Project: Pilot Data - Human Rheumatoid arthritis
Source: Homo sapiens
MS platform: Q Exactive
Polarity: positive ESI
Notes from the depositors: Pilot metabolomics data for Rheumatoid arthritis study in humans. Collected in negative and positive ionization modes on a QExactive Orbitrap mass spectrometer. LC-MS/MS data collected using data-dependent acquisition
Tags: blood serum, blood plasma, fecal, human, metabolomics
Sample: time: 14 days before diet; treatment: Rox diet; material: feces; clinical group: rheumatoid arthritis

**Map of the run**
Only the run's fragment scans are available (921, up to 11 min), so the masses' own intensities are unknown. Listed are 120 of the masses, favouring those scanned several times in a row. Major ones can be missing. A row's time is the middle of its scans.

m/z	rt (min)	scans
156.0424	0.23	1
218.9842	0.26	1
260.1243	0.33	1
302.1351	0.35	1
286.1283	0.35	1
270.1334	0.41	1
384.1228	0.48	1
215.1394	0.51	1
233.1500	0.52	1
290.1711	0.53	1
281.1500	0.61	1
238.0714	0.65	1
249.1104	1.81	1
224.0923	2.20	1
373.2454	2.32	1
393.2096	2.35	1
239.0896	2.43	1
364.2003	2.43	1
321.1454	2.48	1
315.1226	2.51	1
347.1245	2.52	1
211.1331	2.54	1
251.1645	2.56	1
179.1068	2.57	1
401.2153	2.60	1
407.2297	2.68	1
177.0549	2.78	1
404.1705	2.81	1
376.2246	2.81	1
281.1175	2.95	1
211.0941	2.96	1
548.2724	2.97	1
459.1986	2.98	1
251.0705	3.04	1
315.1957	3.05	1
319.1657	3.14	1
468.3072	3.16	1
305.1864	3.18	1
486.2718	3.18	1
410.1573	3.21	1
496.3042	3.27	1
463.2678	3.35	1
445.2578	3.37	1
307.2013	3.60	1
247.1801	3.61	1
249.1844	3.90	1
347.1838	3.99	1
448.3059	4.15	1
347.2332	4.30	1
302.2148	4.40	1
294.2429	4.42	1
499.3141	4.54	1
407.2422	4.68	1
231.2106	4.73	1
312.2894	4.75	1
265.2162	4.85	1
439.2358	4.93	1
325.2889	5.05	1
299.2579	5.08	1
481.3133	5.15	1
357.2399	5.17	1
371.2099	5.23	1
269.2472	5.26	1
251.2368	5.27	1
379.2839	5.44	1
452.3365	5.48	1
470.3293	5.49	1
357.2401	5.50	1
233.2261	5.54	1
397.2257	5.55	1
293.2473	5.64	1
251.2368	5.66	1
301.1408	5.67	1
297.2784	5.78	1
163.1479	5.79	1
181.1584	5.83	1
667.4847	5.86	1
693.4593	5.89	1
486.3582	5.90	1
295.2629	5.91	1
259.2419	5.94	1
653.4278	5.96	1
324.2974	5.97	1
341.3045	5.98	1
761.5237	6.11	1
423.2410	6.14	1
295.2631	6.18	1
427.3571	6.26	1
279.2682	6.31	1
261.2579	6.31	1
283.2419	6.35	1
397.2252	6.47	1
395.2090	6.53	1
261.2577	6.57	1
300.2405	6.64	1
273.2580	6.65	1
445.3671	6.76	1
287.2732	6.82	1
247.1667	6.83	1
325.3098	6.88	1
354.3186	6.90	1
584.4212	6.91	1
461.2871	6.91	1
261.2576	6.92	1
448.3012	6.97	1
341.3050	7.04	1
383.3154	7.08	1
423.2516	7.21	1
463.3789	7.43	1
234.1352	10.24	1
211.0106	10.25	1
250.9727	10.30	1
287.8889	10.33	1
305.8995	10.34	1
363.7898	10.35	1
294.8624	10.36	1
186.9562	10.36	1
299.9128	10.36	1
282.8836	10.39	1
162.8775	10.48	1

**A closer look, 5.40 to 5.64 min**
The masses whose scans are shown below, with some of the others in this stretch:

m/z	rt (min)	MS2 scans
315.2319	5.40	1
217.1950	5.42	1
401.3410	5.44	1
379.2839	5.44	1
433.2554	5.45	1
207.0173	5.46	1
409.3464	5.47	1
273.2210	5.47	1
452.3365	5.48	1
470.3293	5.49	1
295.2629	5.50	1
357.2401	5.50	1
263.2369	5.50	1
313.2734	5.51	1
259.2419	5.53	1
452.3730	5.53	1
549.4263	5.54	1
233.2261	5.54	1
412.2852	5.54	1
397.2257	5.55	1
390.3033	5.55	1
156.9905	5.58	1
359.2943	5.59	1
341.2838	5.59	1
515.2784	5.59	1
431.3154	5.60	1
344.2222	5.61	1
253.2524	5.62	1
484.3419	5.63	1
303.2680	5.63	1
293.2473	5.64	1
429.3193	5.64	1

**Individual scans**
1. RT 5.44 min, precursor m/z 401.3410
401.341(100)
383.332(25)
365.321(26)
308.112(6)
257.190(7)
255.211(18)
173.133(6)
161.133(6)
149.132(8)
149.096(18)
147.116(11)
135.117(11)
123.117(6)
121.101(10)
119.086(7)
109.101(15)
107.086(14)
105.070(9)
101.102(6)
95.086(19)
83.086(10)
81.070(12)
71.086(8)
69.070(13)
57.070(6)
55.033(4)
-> C27H45O2+; most likely C27H44O2 as [M+H]+. No structure assigned. (p = 0.85).
Candidates for C27H44O2 [M+H]+, with the chance of each: 28% Calcidiol, C=C1CCC(O)CC1=CC=C1CCCC2(C)C1CCC2C(C)CCCC(C)(C)O; 12% cholesta-5,7-dien-3beta,25-diol, CC(CCCC(C)(C)O)C1CCC2C3=CC=C4CC(O)CCC4(C)C3CCC21C; 11% Colestolone, CC(C)CCCC(C)C1CC(=O)C2=C3CCC4CC(O)CCC4(C)C3CCC21C; 9% 7-Oxocholesterol, CC(C)CCCC(C)C1CCC2C3C(=O)C=C4CC(O)CCC4(C)C3CCC12C; 40% not listed
Annotated peaks: 57.070: C4H9+; 69.070: C5H9+; 71.086: C5H11+; 81.070: C6H9+; 83.086: C6H11+; 95.086: C7H11+; 105.070: C8H9+; 107.086: C8H11+; 109.101: C8H13+; 119.086: C9H11+; 121.101: C9H13+; 123.117: C9H15+; 135.117: C10H15+; 147.116: C11H15+; 149.096: C10H13O+; 149.132: C11H17+; 161.133: C12H17+; 173.133: C13H17+; 255.211: C19H27+ (loss of C8H18O2); 257.190: C18H25O+ (loss of C9H20O); 365.321: C27H41+ (loss of 2 H2O); 383.332: C27H43O+ (loss of H2O); 401.341: precursor

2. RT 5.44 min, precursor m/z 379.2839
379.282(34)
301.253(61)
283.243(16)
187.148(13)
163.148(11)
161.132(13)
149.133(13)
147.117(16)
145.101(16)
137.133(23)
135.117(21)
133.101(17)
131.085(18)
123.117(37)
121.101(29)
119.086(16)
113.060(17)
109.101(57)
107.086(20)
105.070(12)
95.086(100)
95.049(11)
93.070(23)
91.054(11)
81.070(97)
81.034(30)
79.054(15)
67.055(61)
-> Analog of MG 18:3; mass difference +26.0157, +C2H2. That gives C23H38O4 ([M+H]+). Treat the relationship as a lead only.
Annotated peaks: 67.055: C5H7+; 79.054: C6H7+; 81.070: C6H9+; 91.054: C7H7+; 93.070: C7H9+; 95.086: C7H11+; 105.070: C8H9+; 107.086: C8H11+; 109.101: C8H13+; 119.086: C9H11+; 121.101: C9H13+; 123.117: C9H15+; 131.085: C10H11+; 133.101: C10H13+; 135.117: C10H15+; 137.133: C10H17+; 145.101: C11H13+; 147.117: C11H15+; 149.133: C11H17+; 161.132: C12H17+; 163.148: C12H19+; 187.148: C14H19+ (loss of C9H20O4); 379.282: precursor

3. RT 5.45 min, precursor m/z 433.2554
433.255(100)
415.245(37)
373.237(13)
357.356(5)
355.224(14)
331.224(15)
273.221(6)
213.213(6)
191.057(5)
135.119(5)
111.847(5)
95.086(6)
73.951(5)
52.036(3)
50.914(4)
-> C23H38NaO6+; most likely C23H38O6 as [M+Na]+. No structure assigned. (p = 0.94).
Annotated peaks: 95.086: C7H11+; 273.221: C19H29O+ (loss of C4H9NaO5); 331.224: C19H32NaO3+ (loss of C4H6O3); 355.224: C21H32NaO3+ (loss of C2H6O3); 373.237: C23H33O4+; 415.245: C23H36NaO5+ (loss of H2O); 433.255: precursor

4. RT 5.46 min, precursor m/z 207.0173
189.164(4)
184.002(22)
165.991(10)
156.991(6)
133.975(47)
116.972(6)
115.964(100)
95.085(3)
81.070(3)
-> Likely inorganic or metal-containing ion. A better scan would help confirm this. (p = 0.78)

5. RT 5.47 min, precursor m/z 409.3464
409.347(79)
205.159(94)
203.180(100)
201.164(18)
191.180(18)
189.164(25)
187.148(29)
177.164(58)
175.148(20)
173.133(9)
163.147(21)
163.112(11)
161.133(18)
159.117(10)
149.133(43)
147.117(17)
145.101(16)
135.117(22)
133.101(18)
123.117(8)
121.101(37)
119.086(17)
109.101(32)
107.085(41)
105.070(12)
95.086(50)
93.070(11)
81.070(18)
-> Ion formula C29H45O+; adduct and structure open. (p = 0.99). Likely class: Prenol lipids.
Candidates for C29H44O [M+H]+, with the chance of each: 17% 24-Norursa-3,12-dien-11-one, CC1=CCCC2(C)C1CCC1(C)C2C(=O)C=C2C3C(C)C(C)CCC3(C)CCC21C; 3% CC1(C)CCC2=C(C1)C1=CCC3C4(C)CCC(=O)C(C)(C)C4CCC3(C)C1(C)CC2 (in silico); 80% not listed
Annotated peaks: 81.070: C6H9+; 93.070: C7H9+; 95.086: C7H11+; 105.070: C8H9+; 107.085: C8H11+; 109.101: C8H13+; 119.086: C9H11+; 121.101: C9H13+; 123.117: C9H15+; 133.101: C10H13+; 135.117: C10H15+; 145.101: C11H13+; 147.117: C11H15+; 149.133: C11H17+; 159.117: C12H15+; 161.133: C12H17+; 163.112: C11H15O+; 163.147: C12H19+; 173.133: C13H17+; 175.148: C13H19+; 177.164: C13H21+; 187.148: C14H19+; 189.164: C14H21+; 191.180: C14H23+; 201.164: C15H21+; 203.180: C15H23+; 205.159: C14H21O+; 409.347: precursor

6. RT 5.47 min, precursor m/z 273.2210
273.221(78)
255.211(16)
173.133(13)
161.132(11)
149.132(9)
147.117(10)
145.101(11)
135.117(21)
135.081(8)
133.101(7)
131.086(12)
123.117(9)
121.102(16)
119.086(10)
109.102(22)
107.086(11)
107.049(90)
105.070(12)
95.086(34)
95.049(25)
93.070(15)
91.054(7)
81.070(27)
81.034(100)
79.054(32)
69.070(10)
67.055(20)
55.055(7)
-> Ion formula C19H29O+; adduct and structure open. (p = 1.00).
Annotated peaks: 55.055: C4H7+; 67.055: C5H7+; 69.070: C5H9+; 79.054: C6H7+ (loss of C13H22O); 81.034: C5H5O+ (loss of C14H24); 81.070: C6H9+ (loss of C13H20O); 91.054: C7H7+ (loss of C12H22O); 93.070: C7H9+ (loss of C12H20O); 95.049: C6H7O+ (loss of C13H22); 95.086: C7H11+ (loss of C12H18O); 105.070: C8H9+ (loss of C11H20O); 107.049: C7H7O+ (loss of C12H22); 107.086: C8H11+ (loss of C11H18O); 109.102: C8H13+ (loss of C11H16O); 119.086: C9H11+ (loss of C10H18O); 121.102: C9H13+ (loss of C10H16O); 123.117: C9H15+ (loss of C10H14O); 131.086: C10H11+ (loss of C9H18O); 133.101: C10H13+ (loss of C9H16O); 135.081: C9H11O+ (loss of C10H18); 135.117: C10H15+ (loss of C9H14O); 145.101: C11H13+ (loss of C8H16O); 147.117: C11H15+ (loss of C8H14O); 149.132: C11H17+ (loss of C8H12O); 161.132: C12H17+ (loss of C7H12O); 173.133: C13H17+ (loss of C6H12O); 255.211: C19H27+ (loss of H2O); 273.221: precursor

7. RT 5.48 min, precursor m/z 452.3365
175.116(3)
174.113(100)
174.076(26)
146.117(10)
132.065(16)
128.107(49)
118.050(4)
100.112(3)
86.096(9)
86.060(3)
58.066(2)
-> Best ion formula, uncertain: C26H46NO5+. (p = 0.66).
Annotated peaks: 86.096: C5H12N+; 118.050: C4H8NO3+; 128.107: C7H14NO+; 132.065: C5H10NO3+; 146.117: C7H16NO2+; 174.076: C7H12NO4+; 174.113: C8H16NO3+

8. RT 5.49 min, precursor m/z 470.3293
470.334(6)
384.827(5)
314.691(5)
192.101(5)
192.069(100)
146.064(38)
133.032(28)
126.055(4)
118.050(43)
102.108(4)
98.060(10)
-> Best ion formula, uncertain: C26H48NO4S+. (p = 0.51).
Annotated peaks: 98.060: C5H8NO+; 118.050: C4H8NO3+; 126.055: C6H8NO2+; 133.032: C5H9O2S+; 146.064: C6H12NOS+; 192.069: C7H14NO3S+; 192.101: C11H14NO2+; 470.334: precursor

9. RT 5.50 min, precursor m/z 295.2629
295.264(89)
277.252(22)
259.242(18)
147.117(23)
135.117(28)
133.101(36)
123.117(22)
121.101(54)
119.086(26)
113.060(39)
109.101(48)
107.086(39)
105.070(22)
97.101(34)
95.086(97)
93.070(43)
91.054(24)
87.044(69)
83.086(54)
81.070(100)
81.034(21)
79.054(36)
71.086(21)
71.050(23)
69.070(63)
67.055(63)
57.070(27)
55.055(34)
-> Ion formula C19H35O2+; adduct and structure open. (p = 0.99).
Annotated peaks: 55.055: C4H7+; 57.070: C4H9+; 67.055: C5H7+; 69.070: C5H9+; 71.050: C4H7O+; 71.086: C5H11+; 79.054: C6H7+; 81.034: C5H5O+; 81.070: C6H9+; 83.086: C6H11+; 87.044: C4H7O2+; 91.054: C7H7+; 93.070: C7H9+; 95.086: C7H11+; 97.101: C7H13+ (loss of C12H22O2); 105.070: C8H9+; 107.086: C8H11+ (loss of C11H24O2); 109.101: C8H13+ (loss of C11H22O2); 113.060: C6H9O2+ (loss of C13H26); 119.086: C9H11+; 121.101: C9H13+ (loss of C10H22O2); 123.117: C9H15+ (loss of C10H20O2); 133.101: C10H13+; 135.117: C10H15+ (loss of C9H20O2); 147.117: C11H15+; 259.242: C19H31+ (loss of 2 H2O); 277.252: C19H33O+ (loss of H2O); 295.264: precursor

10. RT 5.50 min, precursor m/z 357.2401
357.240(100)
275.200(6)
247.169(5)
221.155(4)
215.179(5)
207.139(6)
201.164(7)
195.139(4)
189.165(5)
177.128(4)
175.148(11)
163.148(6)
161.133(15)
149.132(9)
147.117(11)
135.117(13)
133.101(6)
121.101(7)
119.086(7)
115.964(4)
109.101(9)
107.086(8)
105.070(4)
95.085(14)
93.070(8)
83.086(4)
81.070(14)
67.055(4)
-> Best ion formula, uncertain: C21H34NaO3+. This ion alone may not settle the call. (p = 0.85).
Annotated peaks: 67.055: C5H7+; 81.070: C6H9+; 83.086: C6H11+; 93.070: C7H9+; 95.085: C7H11+; 105.070: C8H9+; 107.086: C8H11+; 109.101: C8H13+; 119.086: C9H11+; 121.101: C9H13+; 133.101: C10H13+; 135.117: C10H15+; 147.117: C11H15+; 149.132: C11H17+; 161.133: C12H17+ (loss of C9H17NaO3); 163.148: C12H19+ (loss of C9H15NaO3); 175.148: C13H19+ (loss of C8H15NaO3); 177.128: C12H17O+ (loss of C9H17NaO2); 195.139: C12H19O2+ (loss of C9H15NaO); 201.164: C15H21+ (loss of C6H13NaO3); 207.139: C13H19O2+ (loss of C8H15NaO); 215.179: C16H23+ (loss of C5H11NaO3); 247.169: C16H23O2+ (loss of C5H11NaO); 275.200: C18H27O2+ (loss of C3H7NaO); 357.240: precursor

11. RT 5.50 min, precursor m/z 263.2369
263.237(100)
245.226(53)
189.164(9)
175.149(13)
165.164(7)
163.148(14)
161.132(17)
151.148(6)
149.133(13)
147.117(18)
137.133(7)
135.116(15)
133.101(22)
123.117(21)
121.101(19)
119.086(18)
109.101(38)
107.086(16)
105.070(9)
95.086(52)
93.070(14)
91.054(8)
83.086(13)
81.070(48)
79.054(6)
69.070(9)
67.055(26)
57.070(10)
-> Ion formula C18H31O+; adduct and structure open. (p = 1.00).
Annotated peaks: 57.070: C4H9+; 67.055: C5H7+ (loss of C13H24O); 69.070: C5H9+ (loss of C13H22O); 79.054: C6H7+ (loss of C12H24O); 81.070: C6H9+ (loss of C12H22O); 83.086: C6H11+ (loss of C12H20O); 91.054: C7H7+ (loss of C11H24O); 93.070: C7H9+ (loss of C11H22O); 95.086: C7H11+ (loss of C11H20O); 105.070: C8H9+ (loss of C10H22O); 107.086: C8H11+ (loss of C10H20O); 109.101: C8H13+ (loss of C10H18O); 119.086: C9H11+ (loss of C9H20O); 121.101: C9H13+ (loss of C9H18O); 123.117: C9H15+ (loss of C9H16O); 133.101: C10H13+ (loss of C8H18O); 135.116: C10H15+ (loss of C8H16O); 137.133: C10H17+ (loss of C8H14O); 147.117: C11H15+ (loss of C7H16O); 149.133: C11H17+ (loss of C7H14O); 151.148: C11H19+ (loss of C7H12O); 161.132: C12H17+ (loss of C6H14O); 163.148: C12H19+ (loss of C6H12O); 165.164: C12H21+ (loss of C6H10O); 175.149: C13H19+ (loss of C5H12O); 189.164: C14H21+ (loss of C4H10O); 245.226: C18H29+ (loss of H2O); 263.237: precursor

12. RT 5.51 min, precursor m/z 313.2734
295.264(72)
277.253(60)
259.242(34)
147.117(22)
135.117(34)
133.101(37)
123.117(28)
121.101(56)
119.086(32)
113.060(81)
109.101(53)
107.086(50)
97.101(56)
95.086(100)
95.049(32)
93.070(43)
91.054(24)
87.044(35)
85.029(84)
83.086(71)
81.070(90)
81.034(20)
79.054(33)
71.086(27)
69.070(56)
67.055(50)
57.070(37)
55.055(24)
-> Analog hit: FA 18:1 | [M+H]+ | delta +30.0106 | +CH2O. So [M+H]+ of C19H36O3. The scaffold is a hypothesis.
Annotated peaks: 55.055: C4H7+; 57.070: C4H9+; 67.055: C5H7+; 69.070: C5H9+; 71.086: C5H11+; 79.054: C6H7+; 81.070: C6H9+; 83.086: C6H11+; 87.044: C4H7O2+; 91.054: C7H7+; 93.070: C7H9+; 95.086: C7H11+; 97.101: C7H13+; 107.086: C8H11+; 109.101: C8H13+; 119.086: C9H11+; 121.101: C9H13+; 123.117: C9H15+ (loss of C10H22O3); 133.101: C10H13+; 135.117: C10H15+; 277.253: C19H33O+ (loss of 2 H2O); 295.264: C19H35O2+ (loss of H2O)

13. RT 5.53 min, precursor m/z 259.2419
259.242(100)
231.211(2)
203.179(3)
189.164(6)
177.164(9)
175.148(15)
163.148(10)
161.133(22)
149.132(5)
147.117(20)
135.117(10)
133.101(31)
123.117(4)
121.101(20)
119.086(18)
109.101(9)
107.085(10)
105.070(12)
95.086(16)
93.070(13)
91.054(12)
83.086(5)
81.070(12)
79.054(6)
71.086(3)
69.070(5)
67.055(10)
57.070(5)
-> Ion formula C19H31+; adduct and structure open. (p = 0.95).
Annotated peaks: 57.070: C4H9+; 67.055: C5H7+ (loss of C14H24); 69.070: C5H9+ (loss of C14H22); 71.086: C5H11+ (loss of C14H20); 79.054: C6H7+ (loss of C13H24); 81.070: C6H9+ (loss of C13H22); 83.086: C6H11+ (loss of C13H20); 91.054: C7H7+ (loss of C12H24); 93.070: C7H9+ (loss of C12H22); 95.086: C7H11+ (loss of C12H20); 105.070: C8H9+ (loss of C11H22); 107.085: C8H11+ (loss of C11H20); 109.101: C8H13+ (loss of C11H18); 119.086: C9H11+ (loss of C10H20); 121.101: C9H13+ (loss of C10H18); 123.117: C9H15+ (loss of C10H16); 133.101: C10H13+ (loss of C9H18); 135.117: C10H15+ (loss of C9H16); 147.117: C11H15+ (loss of C8H16); 149.132: C11H17+ (loss of C8H14); 161.133: C12H17+ (loss of C7H14); 163.148: C12H19+ (loss of C7H12); 175.148: C13H19+ (loss of C6H12); 177.164: C13H21+ (loss of C6H10); 189.164: C14H21+ (loss of C5H10); 203.179: C15H23+ (loss of C4H8); 231.211: C17H27+ (loss of C2H4); 259.242: precursor

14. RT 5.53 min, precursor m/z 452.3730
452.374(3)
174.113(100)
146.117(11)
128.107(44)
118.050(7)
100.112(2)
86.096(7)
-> Best ion formula, uncertain: C27H50NO4+. A better scan would help confirm this. (p = 0.74).
Annotated peaks: 174.113: C8H16NO3+; 452.374: precursor

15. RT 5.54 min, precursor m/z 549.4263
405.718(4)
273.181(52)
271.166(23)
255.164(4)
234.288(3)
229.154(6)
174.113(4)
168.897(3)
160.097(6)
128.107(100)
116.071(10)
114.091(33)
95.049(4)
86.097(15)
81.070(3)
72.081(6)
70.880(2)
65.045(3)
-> Level 4: C32H57N2O5+.
Annotated peaks: 72.081: C4H10N+; 86.097: C5H12N+; 114.091: C6H12NO+; 116.071: C5H10NO2+; 128.107: C7H14NO+; 160.097: C7H14NO3+; 174.113: C8H16NO3+; 229.154: C11H21N2O3+; 271.166: C13H23N2O4+; 273.181: C13H25N2O4+

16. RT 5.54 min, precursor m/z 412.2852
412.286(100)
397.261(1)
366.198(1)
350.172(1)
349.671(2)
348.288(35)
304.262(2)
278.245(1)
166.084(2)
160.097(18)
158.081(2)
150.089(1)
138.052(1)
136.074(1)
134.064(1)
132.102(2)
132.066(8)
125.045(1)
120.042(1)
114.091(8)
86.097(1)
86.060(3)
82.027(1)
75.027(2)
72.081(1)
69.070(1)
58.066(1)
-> C21H43NNaO3S+; most likely C21H43NO3S as [M+Na]+. No structure assigned. This ion alone may not settle the call. (p = 0.89).
Annotated peaks: 75.027: C3H7S+; 86.060: C4H8NO+; 114.091: C6H12NO+; 132.066: C5H10NO3+; 132.102: C6H14NO2+; 158.081: C7H12NO3+; 160.097: C7H14NO3+; 166.084: C7H13NNaO2+; 304.262: C18H35NNaO+ (loss of C3H8O2S); 348.288: C20H39NNaO2+ (loss of CH4OS); 412.286: precursor

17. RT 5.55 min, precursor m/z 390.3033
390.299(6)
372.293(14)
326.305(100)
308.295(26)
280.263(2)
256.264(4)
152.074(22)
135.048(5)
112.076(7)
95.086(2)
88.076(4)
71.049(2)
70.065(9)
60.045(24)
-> Comes out with scan 16, and the two masses fit one molecule, C21H43NO3S, as [M+Na]+ there and [M+H]+ here. So this ion is probably C21H44NO3S+.
Candidates for C21H43NO3S [M+H]+, with the chance of each: 20% CCCCCCCCCCCCCCCC(=O)NC(CO)CCS(C)=O (in silico); 80% not listed
Annotated peaks: 60.045: C2H6NO+; 70.065: C4H8N+; 112.076: C6H10NO+; 135.048: C5H11O2S+; 152.074: C5H14NO2S+; 256.264: C16H34NO+ (loss of C5H10O2S); 308.295: C20H38NO+; 326.305: C20H40NO2+ (loss of CH4OS); 372.293: C21H42NO2S+ (loss of H2O); 390.299: precursor

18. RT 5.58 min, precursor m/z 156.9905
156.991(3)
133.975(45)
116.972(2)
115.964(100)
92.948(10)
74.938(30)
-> Likely inorganic or metal-containing ion. (p = 0.80)

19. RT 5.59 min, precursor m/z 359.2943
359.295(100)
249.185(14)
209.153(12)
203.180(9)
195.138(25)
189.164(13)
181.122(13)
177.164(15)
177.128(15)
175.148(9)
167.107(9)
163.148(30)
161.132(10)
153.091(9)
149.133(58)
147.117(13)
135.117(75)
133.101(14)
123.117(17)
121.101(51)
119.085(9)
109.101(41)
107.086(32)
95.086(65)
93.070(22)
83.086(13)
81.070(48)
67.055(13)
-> [M+H-H2O]+ of Lithocholic acid (C24H40O3); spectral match. CC(CCC(=O)O)C1CCC2C3CCC4CC(O)CCC4(C)C3CCC12C.
Annotated peaks: 67.055: C5H7+; 81.070: C6H9+; 83.086: C6H11+; 93.070: C7H9+; 95.086: C7H11+; 107.086: C8H11+; 109.101: C8H13+; 119.085: C9H11+; 121.101: C9H13+; 123.117: C9H15+; 133.101: C10H13+; 135.117: C10H15+; 147.117: C11H15+; 149.133: C11H17+; 153.091: C9H13O2+; 161.132: C12H17+ (loss of C12H22O2); 163.148: C12H19+ (loss of C12H20O2); 167.107: C10H15O2+ (loss of C14H24); 175.148: C13H19+ (loss of C11H20O2); 177.128: C12H17O+ (loss of C12H22O); 177.164: C13H21+ (loss of C11H18O2); 181.122: C11H17O2+ (loss of C13H22); 189.164: C14H21+ (loss of C10H18O2); 195.138: C12H19O2+ (loss of C12H20); 203.180: C15H23+ (loss of C9H16O2); 209.153: C13H21O2+ (loss of C11H18); 249.185: C16H25O2+ (loss of C8H14); 359.295: precursor

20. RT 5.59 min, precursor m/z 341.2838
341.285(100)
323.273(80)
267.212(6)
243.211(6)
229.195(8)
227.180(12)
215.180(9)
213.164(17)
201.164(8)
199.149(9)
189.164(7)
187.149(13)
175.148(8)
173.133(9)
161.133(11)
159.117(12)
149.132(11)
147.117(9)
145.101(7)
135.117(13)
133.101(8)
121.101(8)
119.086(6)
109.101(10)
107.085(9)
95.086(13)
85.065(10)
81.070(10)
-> Elutes with scan 19, and together they fit one molecule, C24H40O3, as [M+H-H2O]+ there and [M+H-2H2O]+ here. That would make the ion C24H37O+.
Candidates, with the chance of each: 4% CC(CCC=O)C1CCC2C3CCC4CC(O)CCC4(C)C3=CCC12C as [M+H-H2O]+; 3% CC(=O)CCCC1CCC2C3CC=C4CC(O)CCC4(C)C3CCC12C as [M+H-H2O]+; 3% Lithocholic acid, CC(CCC(=O)O)C1CCC2C3CCC4CC(O)CCC4(C)C3CCC12C as [M+H-2H2O]+; 90% not listed
Annotated peaks: 81.070: C6H9+; 85.065: C5H9O+; 95.086: C7H11+; 107.085: C8H11+; 109.101: C8H13+; 119.086: C9H11+; 121.101: C9H13+; 133.101: C10H13+; 135.117: C10H15+; 145.101: C11H13+ (loss of C13H24O); 147.117: C11H15+ (loss of C13H22O); 149.132: C11H17+ (loss of C13H20O); 159.117: C12H15+ (loss of C12H22O); 161.133: C12H17+ (loss of C12H20O); 173.133: C13H17+ (loss of C11H20O); 175.148: C13H19+ (loss of C11H18O); 187.149: C14H19+ (loss of C10H18O); 189.164: C14H21+ (loss of C10H16O); 199.149: C15H19+ (loss of C9H18O); 201.164: C15H21+ (loss of C9H16O); 213.164: C16H21+ (loss of C8H16O); 215.180: C16H23+ (loss of C8H14O); 227.180: C17H23+ (loss of C7H14O); 229.195: C17H25+ (loss of C7H12O); 243.211: C18H27+ (loss of C6H10O); 267.212: C20H27+ (loss of C4H10O); 323.273: C24H35+ (loss of H2O); 341.285: precursor

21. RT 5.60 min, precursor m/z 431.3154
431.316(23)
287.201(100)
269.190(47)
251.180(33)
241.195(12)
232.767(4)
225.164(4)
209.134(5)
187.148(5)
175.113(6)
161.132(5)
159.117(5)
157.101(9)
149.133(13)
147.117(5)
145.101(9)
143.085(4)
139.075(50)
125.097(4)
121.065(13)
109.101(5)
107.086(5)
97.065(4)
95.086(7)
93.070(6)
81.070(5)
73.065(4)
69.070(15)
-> Putatively Ruscogenin (C27H42O4, [M+H]+): CC1CCC2(OC1)OC1CC3C4CC=C5CC(O)CC(O)C5(C)C4CCC3(C)C1C2C. (Lipids and lipid-like molecules / Prenol lipids).
Annotated peaks: 69.070: C5H9+; 93.070: C7H9+; 95.086: C7H11+; 121.065: C8H9O+; 139.075: C8H11O2+; 145.101: C11H13+; 149.133: C11H17+; 157.101: C12H13+; 241.195: C18H25+ (loss of C9H18O4); 269.190: C19H25O+ (loss of C8H18O3); 287.201: C19H27O2+ (loss of C8H16O2); 431.316: precursor

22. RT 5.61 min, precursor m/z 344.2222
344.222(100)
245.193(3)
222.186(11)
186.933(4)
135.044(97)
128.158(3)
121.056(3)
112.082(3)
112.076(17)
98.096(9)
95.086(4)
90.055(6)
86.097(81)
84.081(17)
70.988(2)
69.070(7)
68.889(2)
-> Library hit: Piperolein B; C21H29NO3; [M+H]+; O1COc2ccc(C=CCCCCCCC(=O)N3CCCCC3)cc21. (Organoheterocyclic compounds > Benzodioxoles).
Annotated peaks: 69.070: C5H9+; 84.081: C5H10N+ tetrahydropyridinium (piperidine type); 86.097: C5H12N+ (piece *N1CCCCC1); 98.096: C6H12N+; 112.076: C6H10NO+ (piece *C(=O)N1CCCCC1); 135.044: C8H7O2+; 222.186: C14H24NO+ (piece *C=CCCCCCCC(=O)N1CCCCC1); 344.222: precursor

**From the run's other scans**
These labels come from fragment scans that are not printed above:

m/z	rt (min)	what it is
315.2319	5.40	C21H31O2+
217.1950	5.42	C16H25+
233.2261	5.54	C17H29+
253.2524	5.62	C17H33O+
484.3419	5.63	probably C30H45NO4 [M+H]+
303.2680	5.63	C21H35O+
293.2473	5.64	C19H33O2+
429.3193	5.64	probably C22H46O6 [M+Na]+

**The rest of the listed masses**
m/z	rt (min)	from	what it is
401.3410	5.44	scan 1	probably C27H44O2 [M+H]+
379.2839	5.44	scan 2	probably C23H38O4 [M+H]+
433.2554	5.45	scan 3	probably C23H38O6 [M+Na]+
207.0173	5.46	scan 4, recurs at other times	probably an inorganic or metal-containing ion (perhaps background, or a peak's tail)
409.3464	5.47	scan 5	C29H45O+
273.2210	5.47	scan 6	C19H29O+
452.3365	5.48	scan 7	tentatively C26H46NO5+
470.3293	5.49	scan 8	tentatively C26H48NO4S+
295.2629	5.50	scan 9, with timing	probably [M+H-H2O]+ of the molecule that gives 313.2734 (C19H36O3)
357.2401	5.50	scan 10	tentatively C21H34NaO3+
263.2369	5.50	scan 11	C18H31O+
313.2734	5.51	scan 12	probably C19H36O3 [M+H]+
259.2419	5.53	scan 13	C19H31+
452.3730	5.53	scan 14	tentatively C27H50NO4+
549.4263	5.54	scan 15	C32H57N2O5+
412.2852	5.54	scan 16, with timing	probably [M+Na]+ of the molecule that gives 390.3033 (C21H43NO3S)
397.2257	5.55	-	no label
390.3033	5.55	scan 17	probably C21H43NO3S [M+H]+
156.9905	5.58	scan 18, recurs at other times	probably an inorganic or metal-containing ion (perhaps background, or a peak's tail)
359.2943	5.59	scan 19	putatively Lithocholic acid, C24H40O3 [M+H-H2O]+
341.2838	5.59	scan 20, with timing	probably [M+H-2H2O]+ of the molecule that gives 359.2943 (putatively Lithocholic acid)
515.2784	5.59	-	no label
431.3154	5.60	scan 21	putatively Ruscogenin, C27H42O4 [M+H]+
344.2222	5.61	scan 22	putatively Piperolein B, C21H29NO3 [M+H]+

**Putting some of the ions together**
- At 5.51 min, 2 masses probably come from one molecule, C19H36O3: 313.2734 [M+H]+ and 295.2629 [M+H-H2O]+.
- At 5.55 min, 2 masses probably come from one molecule, C21H43NO3S: 390.3033 [M+H]+ and 412.2852 [M+Na]+.
- At 5.59 min, 2 masses probably come from one molecule, putatively Lithocholic acid (C24H40O3): 359.2943 [M+H-H2O]+ and 341.2838 [M+H-2H2O]+.